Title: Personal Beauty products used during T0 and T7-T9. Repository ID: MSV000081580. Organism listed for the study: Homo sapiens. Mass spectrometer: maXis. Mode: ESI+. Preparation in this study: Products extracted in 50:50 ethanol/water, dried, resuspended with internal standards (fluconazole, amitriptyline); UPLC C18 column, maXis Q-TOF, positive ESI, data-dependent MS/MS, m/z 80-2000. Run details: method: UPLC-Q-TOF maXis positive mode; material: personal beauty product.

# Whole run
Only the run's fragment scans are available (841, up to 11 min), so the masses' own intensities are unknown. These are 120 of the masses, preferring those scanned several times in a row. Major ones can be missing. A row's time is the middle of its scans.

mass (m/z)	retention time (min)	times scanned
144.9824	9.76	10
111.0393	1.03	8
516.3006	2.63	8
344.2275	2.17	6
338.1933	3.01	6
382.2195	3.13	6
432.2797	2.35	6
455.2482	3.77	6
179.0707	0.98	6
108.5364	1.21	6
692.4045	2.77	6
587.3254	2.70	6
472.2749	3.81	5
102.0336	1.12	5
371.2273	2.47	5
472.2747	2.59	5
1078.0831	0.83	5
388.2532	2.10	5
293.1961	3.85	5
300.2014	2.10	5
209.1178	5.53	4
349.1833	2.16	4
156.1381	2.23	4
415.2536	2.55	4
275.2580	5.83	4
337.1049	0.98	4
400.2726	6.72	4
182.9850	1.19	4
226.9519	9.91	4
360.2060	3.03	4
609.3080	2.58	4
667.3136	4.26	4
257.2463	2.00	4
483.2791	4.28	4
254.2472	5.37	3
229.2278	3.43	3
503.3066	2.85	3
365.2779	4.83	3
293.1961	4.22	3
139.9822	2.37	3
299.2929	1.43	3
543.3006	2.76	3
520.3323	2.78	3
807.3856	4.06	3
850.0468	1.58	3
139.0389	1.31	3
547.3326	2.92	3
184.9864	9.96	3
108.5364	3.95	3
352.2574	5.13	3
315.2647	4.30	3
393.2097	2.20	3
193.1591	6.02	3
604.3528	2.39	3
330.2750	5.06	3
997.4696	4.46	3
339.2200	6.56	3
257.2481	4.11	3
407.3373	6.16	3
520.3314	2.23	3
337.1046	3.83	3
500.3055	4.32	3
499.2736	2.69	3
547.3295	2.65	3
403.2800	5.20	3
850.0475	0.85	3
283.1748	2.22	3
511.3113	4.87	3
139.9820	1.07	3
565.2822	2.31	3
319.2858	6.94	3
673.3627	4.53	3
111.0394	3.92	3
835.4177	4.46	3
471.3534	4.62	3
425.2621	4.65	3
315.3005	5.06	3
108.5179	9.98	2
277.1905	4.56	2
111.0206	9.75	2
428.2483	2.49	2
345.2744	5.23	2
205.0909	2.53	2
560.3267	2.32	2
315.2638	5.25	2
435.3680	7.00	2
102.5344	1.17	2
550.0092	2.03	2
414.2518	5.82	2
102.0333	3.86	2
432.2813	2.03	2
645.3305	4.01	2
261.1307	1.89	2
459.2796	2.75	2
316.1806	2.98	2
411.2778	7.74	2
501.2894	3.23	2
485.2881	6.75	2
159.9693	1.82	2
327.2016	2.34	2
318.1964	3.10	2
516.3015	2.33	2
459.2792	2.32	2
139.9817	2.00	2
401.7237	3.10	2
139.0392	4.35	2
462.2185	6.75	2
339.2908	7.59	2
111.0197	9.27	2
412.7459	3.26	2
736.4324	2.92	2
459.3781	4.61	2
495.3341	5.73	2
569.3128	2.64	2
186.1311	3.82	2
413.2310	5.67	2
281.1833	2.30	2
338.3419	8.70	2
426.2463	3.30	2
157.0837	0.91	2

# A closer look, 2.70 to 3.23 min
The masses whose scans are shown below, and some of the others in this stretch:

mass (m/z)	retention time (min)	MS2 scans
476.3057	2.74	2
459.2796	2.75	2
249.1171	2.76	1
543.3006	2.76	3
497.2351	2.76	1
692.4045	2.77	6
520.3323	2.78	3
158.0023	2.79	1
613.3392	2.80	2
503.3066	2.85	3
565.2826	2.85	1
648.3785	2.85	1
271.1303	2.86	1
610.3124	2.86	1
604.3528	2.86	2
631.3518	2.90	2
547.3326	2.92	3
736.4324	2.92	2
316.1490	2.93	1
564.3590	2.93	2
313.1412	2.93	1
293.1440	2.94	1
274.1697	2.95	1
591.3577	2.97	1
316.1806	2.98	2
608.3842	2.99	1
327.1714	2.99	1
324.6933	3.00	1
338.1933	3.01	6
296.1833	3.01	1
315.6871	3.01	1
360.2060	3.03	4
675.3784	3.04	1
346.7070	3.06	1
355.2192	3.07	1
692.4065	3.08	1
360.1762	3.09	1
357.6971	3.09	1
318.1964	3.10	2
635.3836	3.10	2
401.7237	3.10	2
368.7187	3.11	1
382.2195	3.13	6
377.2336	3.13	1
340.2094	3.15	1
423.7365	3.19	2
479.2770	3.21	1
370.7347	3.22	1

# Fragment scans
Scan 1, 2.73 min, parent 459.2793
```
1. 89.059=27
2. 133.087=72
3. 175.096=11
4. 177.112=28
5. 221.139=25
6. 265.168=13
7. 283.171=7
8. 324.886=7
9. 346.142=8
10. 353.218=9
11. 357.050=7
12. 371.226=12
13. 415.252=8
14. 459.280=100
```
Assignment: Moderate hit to decaethylene glycol, C(COCCOCCOCCOCCOCCOCCOCCOCCO)OCCO; C20H42O11 as [M+H]+. The formula is firmer than the structure. Compound class: Organic oxygen compounds / Organooxygen compounds.
Peak assignments: 89.059 = C4H9O2+; 133.087 = C6H13O3+; 175.096 = C8H15O4+; 177.112 = C8H17O4+; 221.139 = C10H21O5+; 353.218 = C16H33O8+; 371.226 = C16H35O9+ (loss of C4H8O2); 415.252 = C18H39O10+ (loss of C2H4O); 459.280 = precursor

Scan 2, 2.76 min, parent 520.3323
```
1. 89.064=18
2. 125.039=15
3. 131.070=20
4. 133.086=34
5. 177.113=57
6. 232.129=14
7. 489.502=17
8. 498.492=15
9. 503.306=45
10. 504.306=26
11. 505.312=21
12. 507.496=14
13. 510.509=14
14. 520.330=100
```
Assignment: Likely undecaethylene glycol, OCCOCCOCCOCCOCCOCCOCCOCCOCCOCCOCCO (C22H46O12, [M+NH4]+).

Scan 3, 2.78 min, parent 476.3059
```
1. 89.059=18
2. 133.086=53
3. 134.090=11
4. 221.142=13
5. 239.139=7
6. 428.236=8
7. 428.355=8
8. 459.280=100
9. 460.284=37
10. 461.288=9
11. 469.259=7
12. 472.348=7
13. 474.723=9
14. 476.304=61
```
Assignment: Comes out with scan 1, and together they fit one molecule, C20H42O11, as [M+H]+ there and [M+NH4]+ here. decaethylene glycol, OCCOCCOCCOCCOCCOCCOCCOCCOCCOCCO; C20H42O11, [M+NH4]+. No standard was run. Estimated probability 0.99. Likely class: Organooxygen compounds.
Peak assignments: 89.059 = C4H9O2+ from *CCOCCO; 133.086 = C6H13O3+ from *CCOCCOCCO; 459.280 = C20H43O11+ (loss of NH3); 476.304 = precursor
Possible structures for C20H42O11 [M+NH4]+ (probability): decaethylene glycol, OCCOCCOCCOCCOCCOCCOCCOCCOCCOCCO: 99%; something else: 1%

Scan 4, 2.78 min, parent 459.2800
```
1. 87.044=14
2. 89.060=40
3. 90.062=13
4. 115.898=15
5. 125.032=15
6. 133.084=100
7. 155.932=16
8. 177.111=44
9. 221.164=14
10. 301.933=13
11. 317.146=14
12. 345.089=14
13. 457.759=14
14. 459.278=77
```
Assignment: Elutes with scan 3, and together they fit one molecule, C20H42O11, as [M+NH4]+ there and [M+H]+ here. So this ion is probably C20H43O11+.

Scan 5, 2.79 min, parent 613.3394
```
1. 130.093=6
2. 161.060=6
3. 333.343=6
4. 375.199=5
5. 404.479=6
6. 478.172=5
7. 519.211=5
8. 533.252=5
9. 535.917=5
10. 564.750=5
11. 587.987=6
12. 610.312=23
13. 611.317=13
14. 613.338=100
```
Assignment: Best ion formula, uncertain: C26H54NaO14+. This ion alone may not settle the call.

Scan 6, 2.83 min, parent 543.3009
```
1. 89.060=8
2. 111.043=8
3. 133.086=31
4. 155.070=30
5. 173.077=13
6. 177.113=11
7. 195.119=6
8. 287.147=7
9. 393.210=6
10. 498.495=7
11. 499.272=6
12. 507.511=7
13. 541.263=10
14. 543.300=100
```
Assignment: Best ion formula, uncertain: C24H47O13+. Estimated probability 0.58.
Peak assignments: 89.060 = C4H9O2+; 111.043 = C6H7O2+; 133.086 = C6H13O3+; 155.070 = C8H11O3+; 177.113 = C8H17O4+; 287.147 = C14H23O6+; 393.210 = C18H33O9+; 499.272 = C22H43O12+ (loss of C2H4O); 543.300 = precursor
Possible structures for C24H46O13 [M+H]+ (probability): O=C(O)CCCCC(=O)OCCOCCOCCOCCOCCOCCOCCOCCOCCO: 14%; CC(=O)OCCOCCOCCOCCOCCOCCOCCOCCOCCOCCOC(C)=O: 7%; something else: 79%

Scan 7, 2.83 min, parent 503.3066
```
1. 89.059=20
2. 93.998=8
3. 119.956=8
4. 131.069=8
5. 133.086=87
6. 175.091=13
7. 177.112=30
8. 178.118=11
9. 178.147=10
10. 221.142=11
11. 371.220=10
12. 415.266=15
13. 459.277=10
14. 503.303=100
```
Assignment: Appears at about the same time as scan 2, and together they fit one molecule, C22H46O12, as [M+NH4]+ there and [M+H]+ here. Likely undecaethylene glycol, OCCOCCOCCOCCOCCOCCOCCOCCOCCOCCOCCO (C22H46O12, [M+H]+). Estimated probability 0.83. Likely class: Organooxygen compounds.
Peak assignments: 89.059 = C4H9O2+ from *CCOCCO; 131.069 = C6H11O3+; 133.086 = C6H13O3+ from *CCOCCOCCO; 177.112 = C8H17O4+ from *CCOCCOCCOCCO; 459.277 = C20H43O11+ (loss of C2H4O); 503.303 = precursor
Possible structures for C22H46O12 [M+H]+ (probability): undecaethylene glycol, OCCOCCOCCOCCOCCOCCOCCOCCOCCOCCOCCO: 83%; something else: 17%

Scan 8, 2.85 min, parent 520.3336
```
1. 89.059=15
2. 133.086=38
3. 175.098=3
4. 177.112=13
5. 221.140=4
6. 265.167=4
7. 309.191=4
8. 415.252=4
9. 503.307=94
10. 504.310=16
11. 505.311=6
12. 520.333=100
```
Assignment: Likely undecaethylene glycol, OCCOCCOCCOCCOCCOCCOCCOCCOCCOCCOCCO (C22H46O12, [M+NH4]+). Estimated probability 0.85. Likely class: Organooxygen compounds.
Peak assignments: 89.059 = C4H9O2+ from *CCOCCO; 133.086 = C6H13O3+ from *CCOCCOCCO; 177.112 = C8H17O4+ from *CCOCCOCCOCCO; 415.252 = C18H39O10+ from *OCCOCCOCCOCCOCCOCCOCCOCCOCCO; 503.307 = C22H47O12+ (loss of NH3); 520.333 = precursor
Possible structures for C22H46O12 [M+NH4]+ (probability): undecaethylene glycol, OCCOCCOCCOCCOCCOCCOCCOCCOCCOCCOCCO: 85%; something else: 15%

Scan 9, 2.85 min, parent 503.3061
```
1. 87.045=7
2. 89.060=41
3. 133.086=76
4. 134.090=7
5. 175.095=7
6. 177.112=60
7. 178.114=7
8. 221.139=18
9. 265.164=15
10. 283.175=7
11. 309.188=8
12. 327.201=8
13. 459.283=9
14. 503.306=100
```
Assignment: Comes out with scan 2, and the two masses fit one molecule, C22H46O12, as [M+NH4]+ there and [M+H]+ here. [M+H]+ of C22H46O12. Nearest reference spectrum undecaethylene glycol, OCCOCCOCCOCCOCCOCCOCCOCCOCCOCCOCCO; the fit is partial, so an isomer is as likely. Class: Organic oxygen compounds > Organooxygen compounds.
Peak assignments: 87.045 = C4H7O2+; 89.060 = C4H9O2+; 133.086 = C6H13O3+; 175.095 = C8H15O4+; 177.112 = C8H17O4+; 221.139 = C10H21O5+; 265.164 = C12H25O6+; 283.175 = C12H27O7+; 327.201 = C14H31O8+; 459.283 = C20H43O11+ (loss of C2H4O); 503.306 = precursor

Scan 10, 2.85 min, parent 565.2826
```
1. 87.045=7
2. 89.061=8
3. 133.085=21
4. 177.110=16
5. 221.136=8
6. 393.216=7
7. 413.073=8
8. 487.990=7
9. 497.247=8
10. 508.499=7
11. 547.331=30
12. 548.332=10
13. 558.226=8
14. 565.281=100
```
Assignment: Small ions: 89.061 C4H9O2+, 87.045 C4H7O2+. Often a marker: 89.061 (polyethylene glycol unit); isomers are possible.

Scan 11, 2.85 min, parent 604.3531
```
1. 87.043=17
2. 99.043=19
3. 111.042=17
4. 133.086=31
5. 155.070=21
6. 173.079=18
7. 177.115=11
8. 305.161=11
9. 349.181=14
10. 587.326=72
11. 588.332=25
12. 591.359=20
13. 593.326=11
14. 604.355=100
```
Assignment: Precursor loses NH3 to 587.326.

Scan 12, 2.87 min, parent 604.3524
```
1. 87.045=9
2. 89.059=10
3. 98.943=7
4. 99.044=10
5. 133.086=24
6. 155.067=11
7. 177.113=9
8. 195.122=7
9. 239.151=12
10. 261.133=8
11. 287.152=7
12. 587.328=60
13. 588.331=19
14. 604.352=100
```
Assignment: Precursor loses NH3 to 587.328. Small ions: 89.059 C4H9O2+, 87.045 C4H7O2+. Often a marker: 89.059 (polyethylene glycol unit); isomers are possible.

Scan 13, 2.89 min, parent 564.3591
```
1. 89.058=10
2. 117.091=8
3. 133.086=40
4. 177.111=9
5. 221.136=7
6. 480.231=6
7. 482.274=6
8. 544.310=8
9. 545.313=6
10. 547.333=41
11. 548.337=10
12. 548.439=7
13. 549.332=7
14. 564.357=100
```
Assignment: Likely dodecaethylene glycol, OCCOCCOCCOCCOCCOCCOCCOCCOCCOCCOCCOCCO (C24H50O13, [M+NH4]+). Estimated probability 0.83. Likely class: Organooxygen compounds.
Peak assignments: 117.091 = C6H13O2+; 133.086 = C6H13O3+ from *CCOCCOCCO; 177.111 = C8H17O4+ from *CCOCCOCCOCCO; 221.136 = C10H21O5+ from *CCOCCOCCOCCOCCO; 547.333 = C24H51O13+ (loss of NH3); 564.357 = precursor
Possible structures for C24H50O13 [M+NH4]+ (probability): dodecaethylene glycol, OCCOCCOCCOCCOCCOCCOCCOCCOCCOCCOCCOCCO: 83%; something else: 17%

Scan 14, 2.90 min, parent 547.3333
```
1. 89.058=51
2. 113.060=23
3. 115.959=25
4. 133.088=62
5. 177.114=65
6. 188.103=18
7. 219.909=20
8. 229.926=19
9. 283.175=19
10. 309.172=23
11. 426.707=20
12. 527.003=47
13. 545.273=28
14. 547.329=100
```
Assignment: Comes out with scan 13, and the two masses fit one molecule, C24H50O13, as [M+NH4]+ there and [M+H]+ here. So this ion is probably C24H51O13+.

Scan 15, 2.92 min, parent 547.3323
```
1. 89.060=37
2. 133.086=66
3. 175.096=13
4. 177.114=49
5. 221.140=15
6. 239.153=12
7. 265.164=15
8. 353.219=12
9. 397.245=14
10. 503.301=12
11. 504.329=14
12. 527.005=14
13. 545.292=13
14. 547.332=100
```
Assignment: Comes out with scan 13, and the two masses fit one molecule, C24H50O13, as [M+NH4]+ there and [M+H]+ here. Tentatively dodecaethylene glycol, OCCOCCOCCOCCOCCOCCOCCOCCOCCOCCOCCOCCO (C24H50O13, [M+H]+). Estimated probability 0.52. Likely class: Organooxygen compounds.
Peak assignments: 89.060 = C4H9O2+; 133.086 = C6H13O3+; 175.096 = C8H15O4+; 221.140 = C10H21O5+; 265.164 = C12H25O6+; 353.219 = C16H33O8+; 397.245 = C18H37O9+; 503.301 = C22H47O12+ (loss of C2H4O); 547.332 = precursor
Possible structures for C24H50O13 [M+H]+ (probability): dodecaethylene glycol, OCCOCCOCCOCCOCCOCCOCCOCCOCCOCCOCCOCCO: 52%; OCCOCCOCCOCCOCCOCCCCOCCOCCOCCOCCOCCOO: 16%; something else: 32%

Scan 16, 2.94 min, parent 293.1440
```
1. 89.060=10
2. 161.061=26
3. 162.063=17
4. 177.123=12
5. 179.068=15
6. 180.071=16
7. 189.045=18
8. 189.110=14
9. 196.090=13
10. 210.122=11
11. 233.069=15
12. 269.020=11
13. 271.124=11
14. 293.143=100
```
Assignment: Small ions: 89.060 C4H9O2+. Often a marker: 89.060 (polyethylene glycol unit); isomers are possible.

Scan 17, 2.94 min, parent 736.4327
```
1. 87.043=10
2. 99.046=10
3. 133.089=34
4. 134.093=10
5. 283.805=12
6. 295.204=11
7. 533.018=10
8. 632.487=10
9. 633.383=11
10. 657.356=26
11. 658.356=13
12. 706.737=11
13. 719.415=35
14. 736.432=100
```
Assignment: Small ions: 87.043 C4H7O2+.

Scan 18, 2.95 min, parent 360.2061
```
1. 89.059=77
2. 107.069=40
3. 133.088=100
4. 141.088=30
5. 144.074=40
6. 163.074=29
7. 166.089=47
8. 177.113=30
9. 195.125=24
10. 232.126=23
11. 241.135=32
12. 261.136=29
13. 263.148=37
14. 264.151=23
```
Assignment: Small ions: 107.069 C4H11O3+, 89.059 C4H9O2+. Often a marker: 89.059 (polyethylene glycol unit); isomers are possible.

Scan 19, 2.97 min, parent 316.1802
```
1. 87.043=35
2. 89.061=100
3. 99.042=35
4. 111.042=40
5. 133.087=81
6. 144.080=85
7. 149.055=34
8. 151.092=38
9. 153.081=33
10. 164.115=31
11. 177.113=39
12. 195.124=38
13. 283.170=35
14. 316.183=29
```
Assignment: Small ions: 89.061 C4H9O2+, 87.043 C4H7O2+. Often a marker: 89.061 (polyethylene glycol unit); isomers are possible.

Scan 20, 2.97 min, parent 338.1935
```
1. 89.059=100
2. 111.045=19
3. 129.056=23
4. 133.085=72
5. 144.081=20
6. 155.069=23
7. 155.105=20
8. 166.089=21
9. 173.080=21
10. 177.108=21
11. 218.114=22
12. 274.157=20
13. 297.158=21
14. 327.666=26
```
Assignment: Small ions: 144.081 C10H10N+, 89.059 C4H9O2+. Often a marker: 89.059 (polyethylene glycol unit); isomers are possible.

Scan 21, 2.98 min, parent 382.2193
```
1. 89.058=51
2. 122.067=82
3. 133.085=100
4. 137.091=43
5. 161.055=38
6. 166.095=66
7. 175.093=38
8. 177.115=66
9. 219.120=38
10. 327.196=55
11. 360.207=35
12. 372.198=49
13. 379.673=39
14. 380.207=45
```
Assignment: Small ions: 89.058 C4H9O2+. Often a marker: 89.058 (polyethylene glycol unit); isomers are possible.

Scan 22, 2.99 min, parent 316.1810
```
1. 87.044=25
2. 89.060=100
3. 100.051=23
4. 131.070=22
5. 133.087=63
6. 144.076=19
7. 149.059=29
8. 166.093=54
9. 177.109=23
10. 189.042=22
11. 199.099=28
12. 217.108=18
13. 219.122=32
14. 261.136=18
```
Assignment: Small ions: 89.060 C4H9O2+, 87.044 C4H7O2+. Often a marker: 89.060 (polyethylene glycol unit); isomers are possible.

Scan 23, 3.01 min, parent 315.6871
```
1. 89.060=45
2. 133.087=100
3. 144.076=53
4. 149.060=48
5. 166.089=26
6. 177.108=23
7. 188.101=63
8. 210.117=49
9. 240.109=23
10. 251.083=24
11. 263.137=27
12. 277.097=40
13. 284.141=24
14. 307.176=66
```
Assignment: Small ions: 89.060 C4H9O2+. Often a marker: 89.060 (polyethylene glycol unit); isomers are possible.

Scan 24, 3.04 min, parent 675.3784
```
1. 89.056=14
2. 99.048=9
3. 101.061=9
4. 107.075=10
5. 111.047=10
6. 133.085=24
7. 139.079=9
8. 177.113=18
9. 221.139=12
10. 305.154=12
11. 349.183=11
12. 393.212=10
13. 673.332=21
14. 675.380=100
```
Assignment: Best ion formula, uncertain: C30H59O16+.

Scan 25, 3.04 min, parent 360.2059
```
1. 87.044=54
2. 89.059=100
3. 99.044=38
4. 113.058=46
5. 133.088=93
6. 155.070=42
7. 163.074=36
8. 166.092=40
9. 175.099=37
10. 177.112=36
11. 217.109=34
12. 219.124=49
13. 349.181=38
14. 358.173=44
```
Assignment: Small ions: 89.059 C4H9O2+, 87.044 C4H7O2+. Often a marker: 89.059 (polyethylene glycol unit); isomers are possible.

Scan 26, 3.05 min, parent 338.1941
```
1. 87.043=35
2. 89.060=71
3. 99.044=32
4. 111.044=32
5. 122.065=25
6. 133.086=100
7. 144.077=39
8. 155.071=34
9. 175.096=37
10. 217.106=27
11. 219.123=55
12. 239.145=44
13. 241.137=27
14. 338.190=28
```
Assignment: Candidate ion formulas, none certain: C18H28NO5+ 0.10. Small ions: 89.060 C4H9O2+, 87.043 C4H7O2+. Often a marker: 89.060 (polyethylene glycol unit); isomers are possible.

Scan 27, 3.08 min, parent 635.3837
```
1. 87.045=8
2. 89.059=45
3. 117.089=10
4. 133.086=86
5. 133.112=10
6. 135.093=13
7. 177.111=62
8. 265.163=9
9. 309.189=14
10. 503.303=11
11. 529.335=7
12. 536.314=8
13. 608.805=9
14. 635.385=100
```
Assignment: Likely HO-PEG14-OH, OCCOCCOCCOCCOCCOCCOCCOCCOCCOCCOCCOCCOCCOCCO (C28H58O15, [M+H]+). Estimated probability 0.83. Likely class: Organooxygen compounds.
Peak assignments: 87.045 = C4H7O2+; 89.059 = C4H9O2+ from *CCOCCO; 133.086 = C6H13O3+ from *CCOCCOCCO; 177.111 = C8H17O4+ from *CCOCCOCCOCCO; 265.163 = C12H25O6+ from *CCOCCOCCOCCOCCOCCO; 309.189 = C14H29O7+ from *CCOCCOCCOCCOCCOCCOCCO; 503.303 = C22H47O12+ from *OCCOCCOCCOCCOCCOCCOCCOCCOCCOCCOCCO; 635.385 = precursor
Possible structures for C28H58O15 [M+H]+ (probability): HO-PEG14-OH, OCCOCCOCCOCCOCCOCCOCCOCCOCCOCCOCCOCCOCCOCCO: 83%; something else: 17%

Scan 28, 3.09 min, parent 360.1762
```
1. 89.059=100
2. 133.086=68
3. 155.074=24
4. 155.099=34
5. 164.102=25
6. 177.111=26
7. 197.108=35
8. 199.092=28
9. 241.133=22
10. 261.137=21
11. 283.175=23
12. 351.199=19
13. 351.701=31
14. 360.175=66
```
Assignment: Small ions: 89.059 C4H9O2+. Often a marker: 89.059 (polyethylene glycol unit); isomers are possible.

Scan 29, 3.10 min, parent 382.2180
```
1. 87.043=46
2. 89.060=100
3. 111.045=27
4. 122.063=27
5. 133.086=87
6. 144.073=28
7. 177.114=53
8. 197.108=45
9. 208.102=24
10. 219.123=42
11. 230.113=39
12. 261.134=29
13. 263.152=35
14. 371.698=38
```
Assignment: Small ions: 89.060 C4H9O2+, 87.043 C4H7O2+. Often a marker: 89.060 (polyethylene glycol unit); isomers are possible.

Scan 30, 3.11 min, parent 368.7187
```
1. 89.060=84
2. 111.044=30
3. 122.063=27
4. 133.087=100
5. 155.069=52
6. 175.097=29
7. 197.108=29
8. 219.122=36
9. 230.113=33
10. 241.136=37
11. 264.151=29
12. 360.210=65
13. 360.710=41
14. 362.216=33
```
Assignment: Small ions: 89.060 C4H9O2+. Often a marker: 89.060 (polyethylene glycol unit); isomers are possible.

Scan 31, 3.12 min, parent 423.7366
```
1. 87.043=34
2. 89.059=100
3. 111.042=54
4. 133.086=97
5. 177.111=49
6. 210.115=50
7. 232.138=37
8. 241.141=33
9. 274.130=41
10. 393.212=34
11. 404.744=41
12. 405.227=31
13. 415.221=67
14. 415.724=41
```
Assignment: Small ions: 89.059 C4H9O2+, 87.043 C4H7O2+. Often a marker: 89.059 (polyethylene glycol unit); isomers are possible.

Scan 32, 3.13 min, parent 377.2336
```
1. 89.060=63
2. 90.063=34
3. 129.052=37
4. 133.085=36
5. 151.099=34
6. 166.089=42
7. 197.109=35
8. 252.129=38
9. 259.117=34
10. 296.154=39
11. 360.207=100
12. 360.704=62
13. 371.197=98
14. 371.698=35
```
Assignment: Best ion formula, uncertain: C22H33O5+. This spectrum alone may not be enough to confirm it. Some main peaks are unassigned, so the spectrum may be mixed.

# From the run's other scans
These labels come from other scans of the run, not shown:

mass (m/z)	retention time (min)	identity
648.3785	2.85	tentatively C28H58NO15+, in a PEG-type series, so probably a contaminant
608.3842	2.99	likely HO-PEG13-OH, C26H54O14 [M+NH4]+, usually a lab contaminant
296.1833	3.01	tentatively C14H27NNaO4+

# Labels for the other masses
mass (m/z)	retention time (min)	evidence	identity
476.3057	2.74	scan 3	decaethylene glycol, C20H42O11 [M+NH4]+, usually a lab contaminant
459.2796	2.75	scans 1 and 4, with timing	probably [M+H]+ of the molecule that gives 476.3057 (decaethylene glycol), usually a lab contaminant
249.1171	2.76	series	probably an ethoxylated polymer, one of a series 44.026 Da apart in neutral mass
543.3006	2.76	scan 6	tentatively C24H47O13+, in a PEG-type series, so probably a contaminant
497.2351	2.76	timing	probably [M+K]+ of the molecule that gives 476.3057 (decaethylene glycol), usually a lab contaminant
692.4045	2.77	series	probably an ethoxylated polymer, one of a series 44.026 Da apart in neutral mass
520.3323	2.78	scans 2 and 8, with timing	probably [M+NH4]+ of the molecule that gives 503.3066 (likely undecaethylene glycol), usually a lab contaminant
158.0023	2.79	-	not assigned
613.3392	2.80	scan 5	tentatively C26H54NaO14+, in a PEG-type series, so probably a contaminant
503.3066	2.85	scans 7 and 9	likely undecaethylene glycol, C22H46O12 [M+H]+, usually a lab contaminant
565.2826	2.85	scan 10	not assigned
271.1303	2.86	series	probably an ethoxylated polymer, one of a series 44.026 Da apart in neutral mass
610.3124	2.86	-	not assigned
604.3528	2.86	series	probably an ethoxylated polymer, one of a series 44.026 Da apart in neutral mass
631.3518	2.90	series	probably an ethoxylated polymer, one of a series 44.026 Da apart in neutral mass
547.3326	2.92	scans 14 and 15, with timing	probably [M+H]+ of the molecule that gives 564.3590 (likely dodecaethylene glycol), usually a lab contaminant
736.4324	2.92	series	probably an ethoxylated polymer, one of a series 44.026 Da apart in neutral mass
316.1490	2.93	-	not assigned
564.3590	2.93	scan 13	likely dodecaethylene glycol, C24H50O13 [M+NH4]+, usually a lab contaminant
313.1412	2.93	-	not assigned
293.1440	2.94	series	probably an ethoxylated polymer, one of a series 44.026 Da apart in neutral mass
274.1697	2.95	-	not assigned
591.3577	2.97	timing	probably [M+H]+ of the molecule that gives 608.3842 (likely HO-PEG13-OH), usually a lab contaminant
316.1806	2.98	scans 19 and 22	not assigned
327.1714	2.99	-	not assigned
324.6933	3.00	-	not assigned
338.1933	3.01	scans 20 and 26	not assigned
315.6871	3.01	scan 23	not assigned
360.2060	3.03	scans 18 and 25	not assigned
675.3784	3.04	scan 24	tentatively C30H59O16+, in a PEG-type series, so probably a contaminant
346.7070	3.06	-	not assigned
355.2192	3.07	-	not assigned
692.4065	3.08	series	probably an ethoxylated polymer, one of a series 44.026 Da apart in neutral mass
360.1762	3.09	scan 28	not assigned
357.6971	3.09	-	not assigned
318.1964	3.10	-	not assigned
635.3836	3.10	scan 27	likely HO-PEG14-OH, C28H58O15 [M+H]+, usually a lab contaminant
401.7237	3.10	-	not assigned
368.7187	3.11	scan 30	not assigned
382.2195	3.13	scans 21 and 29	not assigned
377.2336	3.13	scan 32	tentatively C22H33O5+ (the spectrum may be mixed)
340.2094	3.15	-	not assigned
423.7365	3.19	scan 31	not assigned
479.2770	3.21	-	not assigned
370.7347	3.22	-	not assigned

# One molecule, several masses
- At 2.74 min, 3 masses probably come from one molecule, decaethylene glycol (C20H42O11), usually a lab contaminant: 476.3057 [M+NH4]+, 459.2796 [M+H]+ and 497.2351 [M+K]+.
- At 2.85 min, 2 masses probably come from one molecule, likely undecaethylene glycol (C22H46O12), usually a lab contaminant: 503.3066 [M+H]+ and 520.3323 [M+NH4]+.
- At 2.93 min, 2 masses probably come from one molecule, likely dodecaethylene glycol (C24H50O13), usually a lab contaminant: 564.3590 [M+NH4]+ and 547.3326 [M+H]+.
- At 2.99 min, 2 masses probably come from one molecule, likely HO-PEG13-OH (C26H54O14), usually a lab contaminant: 608.3842 [M+NH4]+ and 591.3577 [M+H]+.